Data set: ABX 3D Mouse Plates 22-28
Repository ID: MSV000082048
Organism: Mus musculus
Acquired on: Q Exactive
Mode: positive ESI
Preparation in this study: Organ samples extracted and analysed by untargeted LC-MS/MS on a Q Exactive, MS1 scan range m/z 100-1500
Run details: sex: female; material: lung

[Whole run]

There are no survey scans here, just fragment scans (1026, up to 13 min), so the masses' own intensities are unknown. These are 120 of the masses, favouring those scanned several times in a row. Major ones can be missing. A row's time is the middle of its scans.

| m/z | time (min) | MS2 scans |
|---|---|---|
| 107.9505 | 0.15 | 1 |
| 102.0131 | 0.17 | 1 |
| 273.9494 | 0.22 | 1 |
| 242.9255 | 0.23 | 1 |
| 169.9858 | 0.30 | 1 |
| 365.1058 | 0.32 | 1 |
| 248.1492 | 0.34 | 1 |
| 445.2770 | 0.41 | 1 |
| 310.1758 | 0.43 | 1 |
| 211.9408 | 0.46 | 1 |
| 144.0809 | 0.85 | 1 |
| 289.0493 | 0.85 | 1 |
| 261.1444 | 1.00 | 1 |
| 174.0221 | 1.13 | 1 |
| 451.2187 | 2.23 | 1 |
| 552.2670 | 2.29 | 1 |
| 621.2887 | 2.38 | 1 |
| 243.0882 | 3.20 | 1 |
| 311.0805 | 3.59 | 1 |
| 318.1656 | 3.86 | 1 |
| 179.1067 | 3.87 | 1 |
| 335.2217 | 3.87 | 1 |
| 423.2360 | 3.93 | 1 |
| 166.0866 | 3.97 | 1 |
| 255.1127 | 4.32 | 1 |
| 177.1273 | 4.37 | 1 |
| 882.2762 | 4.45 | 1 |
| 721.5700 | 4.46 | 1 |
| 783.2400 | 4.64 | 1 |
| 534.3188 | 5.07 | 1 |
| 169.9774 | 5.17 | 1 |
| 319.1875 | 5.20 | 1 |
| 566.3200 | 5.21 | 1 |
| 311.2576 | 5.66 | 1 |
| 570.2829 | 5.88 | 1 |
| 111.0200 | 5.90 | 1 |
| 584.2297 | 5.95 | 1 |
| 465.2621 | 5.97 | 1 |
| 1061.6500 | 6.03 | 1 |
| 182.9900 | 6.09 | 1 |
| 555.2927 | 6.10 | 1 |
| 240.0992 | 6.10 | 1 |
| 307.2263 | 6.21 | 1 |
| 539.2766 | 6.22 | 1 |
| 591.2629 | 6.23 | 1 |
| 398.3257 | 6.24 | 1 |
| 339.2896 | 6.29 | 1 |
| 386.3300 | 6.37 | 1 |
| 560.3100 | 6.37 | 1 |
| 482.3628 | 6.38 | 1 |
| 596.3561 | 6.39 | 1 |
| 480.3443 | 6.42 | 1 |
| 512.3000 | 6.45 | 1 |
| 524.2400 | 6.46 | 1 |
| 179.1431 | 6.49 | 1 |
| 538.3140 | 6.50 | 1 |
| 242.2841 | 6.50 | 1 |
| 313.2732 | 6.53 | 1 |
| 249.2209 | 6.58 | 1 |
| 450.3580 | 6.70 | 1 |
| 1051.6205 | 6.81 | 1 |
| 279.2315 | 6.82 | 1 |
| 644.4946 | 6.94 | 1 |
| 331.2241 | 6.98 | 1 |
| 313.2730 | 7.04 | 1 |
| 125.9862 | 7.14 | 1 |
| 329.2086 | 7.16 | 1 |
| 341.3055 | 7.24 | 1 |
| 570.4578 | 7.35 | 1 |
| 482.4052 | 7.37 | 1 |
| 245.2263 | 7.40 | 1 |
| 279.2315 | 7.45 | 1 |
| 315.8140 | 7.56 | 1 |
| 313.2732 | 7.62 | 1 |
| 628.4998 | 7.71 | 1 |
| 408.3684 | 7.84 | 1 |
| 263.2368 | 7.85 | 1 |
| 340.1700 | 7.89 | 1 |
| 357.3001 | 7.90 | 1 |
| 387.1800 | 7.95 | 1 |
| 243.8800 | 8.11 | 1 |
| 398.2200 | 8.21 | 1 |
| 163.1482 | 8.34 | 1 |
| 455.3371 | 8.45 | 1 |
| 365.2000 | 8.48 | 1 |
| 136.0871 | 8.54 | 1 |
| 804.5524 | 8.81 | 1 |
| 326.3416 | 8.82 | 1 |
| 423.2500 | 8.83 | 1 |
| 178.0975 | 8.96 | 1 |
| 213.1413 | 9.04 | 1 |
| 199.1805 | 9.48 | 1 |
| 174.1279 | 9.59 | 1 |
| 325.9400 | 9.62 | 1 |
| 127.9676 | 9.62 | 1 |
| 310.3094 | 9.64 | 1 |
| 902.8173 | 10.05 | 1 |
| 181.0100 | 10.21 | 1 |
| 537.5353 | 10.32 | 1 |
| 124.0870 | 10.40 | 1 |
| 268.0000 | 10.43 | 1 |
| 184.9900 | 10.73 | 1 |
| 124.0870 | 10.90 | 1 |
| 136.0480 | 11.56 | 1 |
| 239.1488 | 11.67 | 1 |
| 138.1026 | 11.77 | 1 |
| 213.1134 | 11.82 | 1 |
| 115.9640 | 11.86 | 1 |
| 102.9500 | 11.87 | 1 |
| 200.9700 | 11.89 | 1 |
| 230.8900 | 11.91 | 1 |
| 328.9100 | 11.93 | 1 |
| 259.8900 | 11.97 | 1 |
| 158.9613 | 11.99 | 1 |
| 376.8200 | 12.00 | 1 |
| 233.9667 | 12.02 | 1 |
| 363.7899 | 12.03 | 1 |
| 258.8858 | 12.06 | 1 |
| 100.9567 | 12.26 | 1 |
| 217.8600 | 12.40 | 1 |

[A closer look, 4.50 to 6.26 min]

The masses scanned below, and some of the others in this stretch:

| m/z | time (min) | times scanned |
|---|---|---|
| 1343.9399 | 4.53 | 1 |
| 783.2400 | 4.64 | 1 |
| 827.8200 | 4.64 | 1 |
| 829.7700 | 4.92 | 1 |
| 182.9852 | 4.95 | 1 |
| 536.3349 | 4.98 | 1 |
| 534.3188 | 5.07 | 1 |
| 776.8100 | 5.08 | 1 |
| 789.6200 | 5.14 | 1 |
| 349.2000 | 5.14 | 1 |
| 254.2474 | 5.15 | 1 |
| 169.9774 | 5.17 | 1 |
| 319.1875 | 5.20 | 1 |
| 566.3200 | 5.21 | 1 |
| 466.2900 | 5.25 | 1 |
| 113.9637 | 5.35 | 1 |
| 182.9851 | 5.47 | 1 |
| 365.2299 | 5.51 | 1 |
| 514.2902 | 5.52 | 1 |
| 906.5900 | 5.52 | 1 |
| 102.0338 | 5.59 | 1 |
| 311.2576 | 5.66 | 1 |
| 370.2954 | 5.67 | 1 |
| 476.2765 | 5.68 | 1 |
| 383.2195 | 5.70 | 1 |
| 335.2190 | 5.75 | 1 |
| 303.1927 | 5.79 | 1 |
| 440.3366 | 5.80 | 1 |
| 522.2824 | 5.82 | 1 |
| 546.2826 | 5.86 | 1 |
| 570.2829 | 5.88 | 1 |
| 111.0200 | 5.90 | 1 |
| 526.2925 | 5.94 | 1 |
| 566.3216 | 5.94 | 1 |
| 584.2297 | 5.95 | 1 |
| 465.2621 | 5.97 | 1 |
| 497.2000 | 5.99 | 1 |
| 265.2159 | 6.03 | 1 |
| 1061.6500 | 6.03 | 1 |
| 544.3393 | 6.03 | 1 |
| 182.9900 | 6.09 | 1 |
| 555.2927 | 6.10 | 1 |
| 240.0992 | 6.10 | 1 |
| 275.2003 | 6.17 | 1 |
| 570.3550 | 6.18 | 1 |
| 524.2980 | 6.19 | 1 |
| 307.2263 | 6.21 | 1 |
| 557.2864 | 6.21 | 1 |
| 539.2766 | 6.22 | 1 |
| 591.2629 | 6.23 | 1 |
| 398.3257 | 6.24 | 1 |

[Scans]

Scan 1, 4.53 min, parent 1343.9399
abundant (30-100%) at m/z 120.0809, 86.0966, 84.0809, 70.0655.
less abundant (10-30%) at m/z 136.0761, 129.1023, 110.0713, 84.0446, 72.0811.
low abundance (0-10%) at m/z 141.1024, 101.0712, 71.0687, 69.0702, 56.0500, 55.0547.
Low-mass fragments fit 136.0761 C8H10NO+, 129.1023 C6H13N2O+, 120.0809 C8H10N+, 110.0713 C5H8N3+, 101.0712 C4H9N2O+, 86.0966 C5H12N+, 84.0809 C5H10N+, 84.0446 C4H6NO+, 72.0811 C4H10N+, 70.0655 C4H8N+, 69.0702 C5H9+, 56.0500 C3H6N+, 55.0547 C4H7+. Possible markers: 136.0761 (tyrosine immonium), 120.0809 (phenylalanine immonium), 110.0713 (histidine immonium). Formula: undetermined. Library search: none.

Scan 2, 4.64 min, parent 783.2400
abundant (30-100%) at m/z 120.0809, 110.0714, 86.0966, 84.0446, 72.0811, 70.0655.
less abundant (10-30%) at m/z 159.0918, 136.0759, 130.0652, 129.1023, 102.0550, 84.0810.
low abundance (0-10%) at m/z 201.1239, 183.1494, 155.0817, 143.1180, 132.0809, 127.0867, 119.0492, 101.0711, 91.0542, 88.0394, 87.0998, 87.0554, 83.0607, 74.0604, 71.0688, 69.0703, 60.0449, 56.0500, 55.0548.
Low-mass fragments fit 159.0918 C10H11N2+, 136.0759 C8H10NO+, 130.0652 C9H8N+, 129.1023 C6H13N2O+, 120.0809 C8H10N+, 110.0714 C5H8N3+, 102.0550 C4H8NO2+, 101.0711 C4H9N2O+, 88.0394 C3H6NO2+, 87.0554 C3H7N2O+, 86.0966 C5H12N+, 84.0810 C5H10N+, 84.0446 C4H6NO+, 74.0604 C3H8NO+, 72.0811 C4H10N+, 70.0655 C4H8N+, 60.0449 C2H6NO+, 56.0500 C3H6N+, 55.0548 C4H7+. Possible markers: 136.0759 (tyrosine immonium), 120.0809 (phenylalanine immonium), 110.0714 (histidine immonium). Formula: undetermined. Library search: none.

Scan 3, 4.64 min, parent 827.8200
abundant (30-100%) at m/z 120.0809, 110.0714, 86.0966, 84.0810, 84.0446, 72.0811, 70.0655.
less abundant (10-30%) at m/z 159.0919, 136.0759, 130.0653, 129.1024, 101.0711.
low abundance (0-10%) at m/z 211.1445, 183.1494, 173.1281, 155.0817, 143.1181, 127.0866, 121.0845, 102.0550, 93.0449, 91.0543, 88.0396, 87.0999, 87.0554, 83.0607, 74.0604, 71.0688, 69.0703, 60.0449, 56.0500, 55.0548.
Low-mass fragments fit 159.0919 C10H11N2+, 136.0759 C8H10NO+, 130.0653 C9H8N+, 129.1024 C6H13N2O+, 120.0809 C8H10N+, 110.0714 C5H8N3+, 102.0550 C4H8NO2+, 101.0711 C4H9N2O+, 88.0396 C3H6NO2+, 86.0966 C5H12N+, 84.0810 C5H10N+, 84.0446 C4H6NO+, 74.0604 C3H8NO+, 72.0811 C4H10N+, 70.0655 C4H8N+, 60.0449 C2H6NO+, 56.0500 C3H6N+, 55.0548 C4H7+. Possible markers: 136.0759 (tyrosine immonium), 120.0809 (phenylalanine immonium), 110.0714 (histidine immonium). Formula: undetermined. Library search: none.

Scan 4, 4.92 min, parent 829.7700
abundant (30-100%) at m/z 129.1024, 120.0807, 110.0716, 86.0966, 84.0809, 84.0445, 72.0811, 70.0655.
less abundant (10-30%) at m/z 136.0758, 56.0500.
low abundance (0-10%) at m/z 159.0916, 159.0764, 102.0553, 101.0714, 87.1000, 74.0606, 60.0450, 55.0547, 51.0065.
Low-mass fragments fit 159.0916 C10H11N2+, 136.0758 C8H10NO+, 129.1024 C6H13N2O+, 120.0807 C8H10N+, 110.0716 C5H8N3+, 101.0714 C4H9N2O+, 86.0966 C5H12N+, 84.0809 C5H10N+, 84.0445 C4H6NO+, 74.0606 C3H8NO+, 72.0811 C4H10N+, 70.0655 C4H8N+, 60.0450 C2H6NO+, 56.0500 C3H6N+, 55.0547 C4H7+. Possible markers: 136.0758 (tyrosine immonium), 120.0807 (phenylalanine immonium), 110.0716 (histidine immonium). Formula: undetermined. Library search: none.

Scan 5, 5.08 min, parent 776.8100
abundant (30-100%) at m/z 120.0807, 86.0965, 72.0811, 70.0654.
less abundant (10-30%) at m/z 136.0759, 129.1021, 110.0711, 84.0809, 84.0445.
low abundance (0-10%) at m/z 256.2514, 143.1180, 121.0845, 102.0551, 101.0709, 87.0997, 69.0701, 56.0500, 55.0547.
Low-mass fragments fit 136.0759 C8H10NO+, 129.1021 C6H13N2O+, 120.0807 C8H10N+, 110.0711 C5H8N3+, 86.0965 C5H12N+, 84.0809 C5H10N+, 84.0445 C4H6NO+, 72.0811 C4H10N+, 70.0654 C4H8N+. Possible markers: 136.0759 (tyrosine immonium), 120.0807 (phenylalanine immonium), 110.0711 (histidine immonium). Formula: undetermined. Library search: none.

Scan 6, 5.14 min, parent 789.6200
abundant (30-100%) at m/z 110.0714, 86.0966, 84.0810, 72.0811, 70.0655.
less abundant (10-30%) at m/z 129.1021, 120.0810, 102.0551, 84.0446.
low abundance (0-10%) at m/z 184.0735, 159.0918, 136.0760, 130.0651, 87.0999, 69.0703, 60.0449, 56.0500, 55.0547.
Low-mass fragments fit 159.0918 C10H11N2+, 129.1021 C6H13N2O+, 120.0810 C8H10N+, 110.0714 C5H8N3+, 102.0551 C4H8NO2+, 86.0966 C5H12N+, 84.0810 C5H10N+, 84.0446 C4H6NO+, 72.0811 C4H10N+, 70.0655 C4H8N+. Possible markers: 120.0810 (phenylalanine immonium), 110.0714 (histidine immonium), 84.0810 (lysine or pipecolate immonium). Formula: undetermined. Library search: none.

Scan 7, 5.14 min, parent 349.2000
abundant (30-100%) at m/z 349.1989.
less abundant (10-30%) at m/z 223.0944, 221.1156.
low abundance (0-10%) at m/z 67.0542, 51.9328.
Ion C18H30NaO5+, likely [M+Na]+ of C18H30O5; structure open. Confidence 0.82.
Peaks:
  m/z 67.0542 C5H7+
  m/z 221.1156 C11H18NaO3+ (C7H12O2 lost)
  m/z 223.0944 C10H16NaO4+ (C8H14O lost)
  m/z 349.1989 C18H30NaO5+ precursor

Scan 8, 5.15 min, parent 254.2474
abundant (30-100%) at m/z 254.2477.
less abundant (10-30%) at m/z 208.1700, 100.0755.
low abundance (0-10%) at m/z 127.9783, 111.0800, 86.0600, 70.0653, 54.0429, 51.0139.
Composition C16H32NO+; not identified further. Confidence 0.99.
Peaks:
  m/z 70.0653 C4H8N+ (C12H24O lost)
  m/z 86.0600 C4H8NO+ (C12H24 lost)
  m/z 100.0755 C5H10NO+ (C11H22 lost)
  m/z 111.0800 C7H11O+ (C9H21N lost)
  m/z 254.2477 C16H32NO+ precursor
Possible structures for C16H31NO [M+H]+ (probability):
  1-Dodecyl-2-pyrrolidinone, CCCCCCCCCCCCN1CCCC1=O: 0.14
  not listed: 0.86

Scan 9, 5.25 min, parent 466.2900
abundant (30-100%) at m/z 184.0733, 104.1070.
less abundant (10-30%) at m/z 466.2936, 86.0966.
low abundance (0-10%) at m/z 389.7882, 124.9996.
Ion C22H45NO7P+, likely [M+H]+ of C22H44NO7P; structure open. Confidence 0.92. Likely class: Glycerophospholipids.
Peaks:
  m/z 86.0966 C5H12N+
  m/z 104.1070 C5H14NO+
  m/z 184.0733 C5H15NO4P+
  m/z 466.2936 C22H45NO7P+ precursor

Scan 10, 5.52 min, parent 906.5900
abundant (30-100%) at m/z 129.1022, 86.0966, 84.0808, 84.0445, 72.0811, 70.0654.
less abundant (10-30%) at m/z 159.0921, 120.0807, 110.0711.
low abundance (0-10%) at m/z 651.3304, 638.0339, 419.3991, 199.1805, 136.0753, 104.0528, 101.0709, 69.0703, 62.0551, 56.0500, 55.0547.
Low-mass fragments fit 159.0921 C10H11N2+, 129.1022 C6H13N2O+, 120.0807 C8H10N+, 110.0711 C5H8N3+, 101.0709 C4H9N2O+, 86.0966 C5H12N+, 84.0808 C5H10N+, 84.0445 C4H6NO+, 72.0811 C4H10N+, 70.0654 C4H8N+, 69.0703 C5H9+, 56.0500 C3H6N+, 55.0547 C4H7+. Possible markers: 120.0807 (phenylalanine immonium), 86.0966 (leucine or isoleucine immonium), 84.0808 (lysine or pipecolate immonium). Formula: undetermined. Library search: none.

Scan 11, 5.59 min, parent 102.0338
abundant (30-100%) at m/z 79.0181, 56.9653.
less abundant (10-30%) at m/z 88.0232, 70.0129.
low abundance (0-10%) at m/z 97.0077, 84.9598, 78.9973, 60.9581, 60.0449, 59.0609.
Formula: undetermined. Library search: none.

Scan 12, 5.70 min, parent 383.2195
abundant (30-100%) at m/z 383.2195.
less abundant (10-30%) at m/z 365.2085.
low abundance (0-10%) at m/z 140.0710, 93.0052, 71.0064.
Best ion formula, uncertain: C22H32NaO4+.

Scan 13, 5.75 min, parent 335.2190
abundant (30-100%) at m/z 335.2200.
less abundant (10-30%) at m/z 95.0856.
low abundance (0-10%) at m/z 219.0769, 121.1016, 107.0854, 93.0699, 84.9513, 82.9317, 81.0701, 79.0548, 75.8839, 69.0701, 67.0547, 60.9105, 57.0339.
Ion C18H32NaO4+, likely [M+Na]+ of C18H32O4; structure open. A better scan would help confirm this. Confidence 0.85.
Peaks:
  m/z 57.0339 C3H5O+
  m/z 67.0547 C5H7+
  m/z 69.0701 C5H9+
  m/z 79.0548 C6H7+
  m/z 81.0701 C6H9+
  m/z 93.0699 C7H9+
  m/z 95.0856 C7H11+
  m/z 107.0854 C8H11+
  m/z 121.1016 C9H13+
  m/z 335.2200 C18H32NaO4+ precursor

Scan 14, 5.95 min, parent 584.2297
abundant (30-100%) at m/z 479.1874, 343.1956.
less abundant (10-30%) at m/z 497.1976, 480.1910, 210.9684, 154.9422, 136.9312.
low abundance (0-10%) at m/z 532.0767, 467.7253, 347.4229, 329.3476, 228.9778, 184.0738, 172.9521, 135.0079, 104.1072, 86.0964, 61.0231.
Low-mass fragments fit 104.1072 C5H14NO+, 86.0964 C5H12N+. Formula: undetermined. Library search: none.

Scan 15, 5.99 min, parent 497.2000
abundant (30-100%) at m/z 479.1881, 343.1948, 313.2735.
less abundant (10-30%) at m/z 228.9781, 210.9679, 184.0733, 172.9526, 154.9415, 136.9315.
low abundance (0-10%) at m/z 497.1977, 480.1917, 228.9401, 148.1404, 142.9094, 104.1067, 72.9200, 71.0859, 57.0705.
Low-mass fragments fit 104.1067 C5H14NO+, 57.0705 C4H9+. Formula: undetermined. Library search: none.

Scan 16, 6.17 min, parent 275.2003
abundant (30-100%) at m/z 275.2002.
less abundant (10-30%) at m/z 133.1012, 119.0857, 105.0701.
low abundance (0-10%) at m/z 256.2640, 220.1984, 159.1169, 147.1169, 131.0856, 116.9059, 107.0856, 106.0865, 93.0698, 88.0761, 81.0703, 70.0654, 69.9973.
Low-mass fragments fit 159.1169 C12H15+, 147.1169 C11H15+, 133.1012 C10H13+, 131.0856 C10H11+, 119.0857 C9H11+, 107.0856 C8H11+, 105.0701 C8H9+, 93.0698 C7H9+, 81.0703 C6H9+, 70.0654 C4H8N+. Possible markers: 70.0654 (proline immonium). Formula: undetermined. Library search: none.

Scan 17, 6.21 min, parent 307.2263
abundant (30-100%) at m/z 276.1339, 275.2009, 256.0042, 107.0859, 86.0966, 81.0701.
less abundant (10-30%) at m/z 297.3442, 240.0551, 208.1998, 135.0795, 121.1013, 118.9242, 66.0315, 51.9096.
Neutral losses: CH4O to 275.2009. Low-mass fragments fit 121.1013 C9H13+, 107.0859 C8H11+, 86.0966 C5H12N+, 81.0701 C6H9+. Possible markers: 86.0966 (leucine or isoleucine immonium). Formula: undetermined. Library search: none.

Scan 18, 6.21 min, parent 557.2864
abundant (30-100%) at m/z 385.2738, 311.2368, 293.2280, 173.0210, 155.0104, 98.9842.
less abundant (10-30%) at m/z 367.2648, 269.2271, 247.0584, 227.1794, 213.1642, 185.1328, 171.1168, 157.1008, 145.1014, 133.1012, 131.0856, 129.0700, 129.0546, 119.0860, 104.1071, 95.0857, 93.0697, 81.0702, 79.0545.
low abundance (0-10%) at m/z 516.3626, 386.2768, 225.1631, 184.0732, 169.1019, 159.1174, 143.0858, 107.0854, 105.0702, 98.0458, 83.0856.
A weak lead: LPG 22:6, C28H45O9P, [M+H]+. A better scan would help confirm this. Confidence 0.57.
Peaks:
  m/z 79.0545 C6H7+
  m/z 81.0702 C6H9+
  m/z 83.0856 C6H11+
  m/z 93.0697 C7H9+
  m/z 95.0857 C7H11+
  m/z 98.9842 H4O4P+
  m/z 105.0702 C8H9+
  m/z 107.0854 C8H11+
  m/z 119.0860 C9H11+
  m/z 129.0546 C6H9O3+
  m/z 129.0700 C10H9+
  m/z 131.0856 C10H11+
  m/z 133.1012 C10H13+
  m/z 143.0858 C11H11+
  m/z 145.1014 C11H13+
  m/z 155.0104 C3H8O5P+
  m/z 157.1008 C12H13+
  m/z 159.1174 C12H15+
  m/z 169.1019 C13H13+
  m/z 171.1168 C13H15+
  m/z 173.0210 C3H10O6P+
  m/z 185.1328 C14H17+
  m/z 213.1642 C16H21+
  m/z 225.1631 C17H21+
  m/z 227.1794 C17H23+
  m/z 247.0584 C6H16O8P+
  m/z 269.2271 C20H29+
  m/z 311.2368 C22H31O+
  m/z 367.2648 C25H35O2+
  m/z 385.2738 C25H37O3+ (C3H9O6P lost)

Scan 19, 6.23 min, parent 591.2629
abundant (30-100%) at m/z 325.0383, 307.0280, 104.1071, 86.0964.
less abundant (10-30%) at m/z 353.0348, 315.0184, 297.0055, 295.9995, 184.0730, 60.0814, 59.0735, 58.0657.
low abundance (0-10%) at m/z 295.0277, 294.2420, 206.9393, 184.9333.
Low-mass fragments fit 104.1071 C5H14NO+, 86.0964 C5H12N+, 60.0814 C3H10N+, 58.0657 C3H8N+. Possible markers: 104.1071 (choline). Formula: undetermined. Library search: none.

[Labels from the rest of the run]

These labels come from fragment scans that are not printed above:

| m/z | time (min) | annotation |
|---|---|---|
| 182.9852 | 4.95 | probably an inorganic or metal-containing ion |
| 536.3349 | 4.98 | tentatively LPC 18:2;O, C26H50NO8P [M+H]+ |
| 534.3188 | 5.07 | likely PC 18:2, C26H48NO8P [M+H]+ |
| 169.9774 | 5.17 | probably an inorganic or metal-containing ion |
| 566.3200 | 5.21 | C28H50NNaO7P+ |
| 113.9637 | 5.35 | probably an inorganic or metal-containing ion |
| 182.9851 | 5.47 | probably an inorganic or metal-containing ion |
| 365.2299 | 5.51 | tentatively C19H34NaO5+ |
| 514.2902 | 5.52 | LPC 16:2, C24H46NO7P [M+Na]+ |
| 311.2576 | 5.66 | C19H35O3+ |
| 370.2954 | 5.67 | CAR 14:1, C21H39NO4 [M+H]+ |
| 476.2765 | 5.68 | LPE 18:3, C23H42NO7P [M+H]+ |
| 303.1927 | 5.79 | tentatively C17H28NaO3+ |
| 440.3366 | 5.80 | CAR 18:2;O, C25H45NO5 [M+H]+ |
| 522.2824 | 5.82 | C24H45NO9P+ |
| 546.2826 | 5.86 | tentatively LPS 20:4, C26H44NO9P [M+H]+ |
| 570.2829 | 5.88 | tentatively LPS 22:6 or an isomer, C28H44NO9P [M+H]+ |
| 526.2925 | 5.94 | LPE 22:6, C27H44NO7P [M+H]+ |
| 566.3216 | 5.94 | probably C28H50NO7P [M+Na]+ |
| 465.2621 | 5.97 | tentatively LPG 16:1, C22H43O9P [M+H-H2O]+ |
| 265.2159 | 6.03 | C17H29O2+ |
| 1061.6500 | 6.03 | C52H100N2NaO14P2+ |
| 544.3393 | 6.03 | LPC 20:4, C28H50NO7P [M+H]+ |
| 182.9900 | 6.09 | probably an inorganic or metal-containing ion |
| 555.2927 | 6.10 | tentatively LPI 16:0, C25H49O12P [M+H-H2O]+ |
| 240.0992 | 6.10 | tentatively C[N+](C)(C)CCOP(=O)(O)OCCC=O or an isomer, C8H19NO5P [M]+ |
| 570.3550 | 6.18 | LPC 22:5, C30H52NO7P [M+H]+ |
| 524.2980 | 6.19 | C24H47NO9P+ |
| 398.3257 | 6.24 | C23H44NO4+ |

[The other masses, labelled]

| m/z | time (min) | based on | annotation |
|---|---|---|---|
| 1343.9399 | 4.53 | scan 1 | no label |
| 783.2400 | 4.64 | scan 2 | no label |
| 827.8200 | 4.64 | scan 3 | no label |
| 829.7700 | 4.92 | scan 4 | no label |
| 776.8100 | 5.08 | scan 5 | no label |
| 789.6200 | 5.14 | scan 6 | no label |
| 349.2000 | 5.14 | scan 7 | probably C18H30O5 [M+Na]+ |
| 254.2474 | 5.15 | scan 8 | C16H32NO+ |
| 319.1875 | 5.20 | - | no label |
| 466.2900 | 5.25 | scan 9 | probably C22H44NO7P [M+H]+ |
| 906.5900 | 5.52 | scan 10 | no label |
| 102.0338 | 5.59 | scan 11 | no label |
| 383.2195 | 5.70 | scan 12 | tentatively C22H32NaO4+ |
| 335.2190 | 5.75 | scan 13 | probably C18H32O4 [M+Na]+ |
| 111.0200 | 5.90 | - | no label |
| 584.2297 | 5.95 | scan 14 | no label |
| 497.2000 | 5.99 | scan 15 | no label |
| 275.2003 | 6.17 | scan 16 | no label |
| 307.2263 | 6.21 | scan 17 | no label |
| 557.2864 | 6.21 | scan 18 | tentatively LPG 22:6, C28H45O9P [M+H]+ |
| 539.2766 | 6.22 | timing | probably [M+H-H2O]+ of the molecule that gives 557.2864 (tentatively LPG 22:6) |
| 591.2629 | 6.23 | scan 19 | no label |

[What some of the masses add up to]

- At 6.21 min, 2 masses probably come from one molecule, tentatively LPG 22:6 (C28H45O9P): 557.2864 [M+H]+ and 539.2766 [M+H-H2O]+.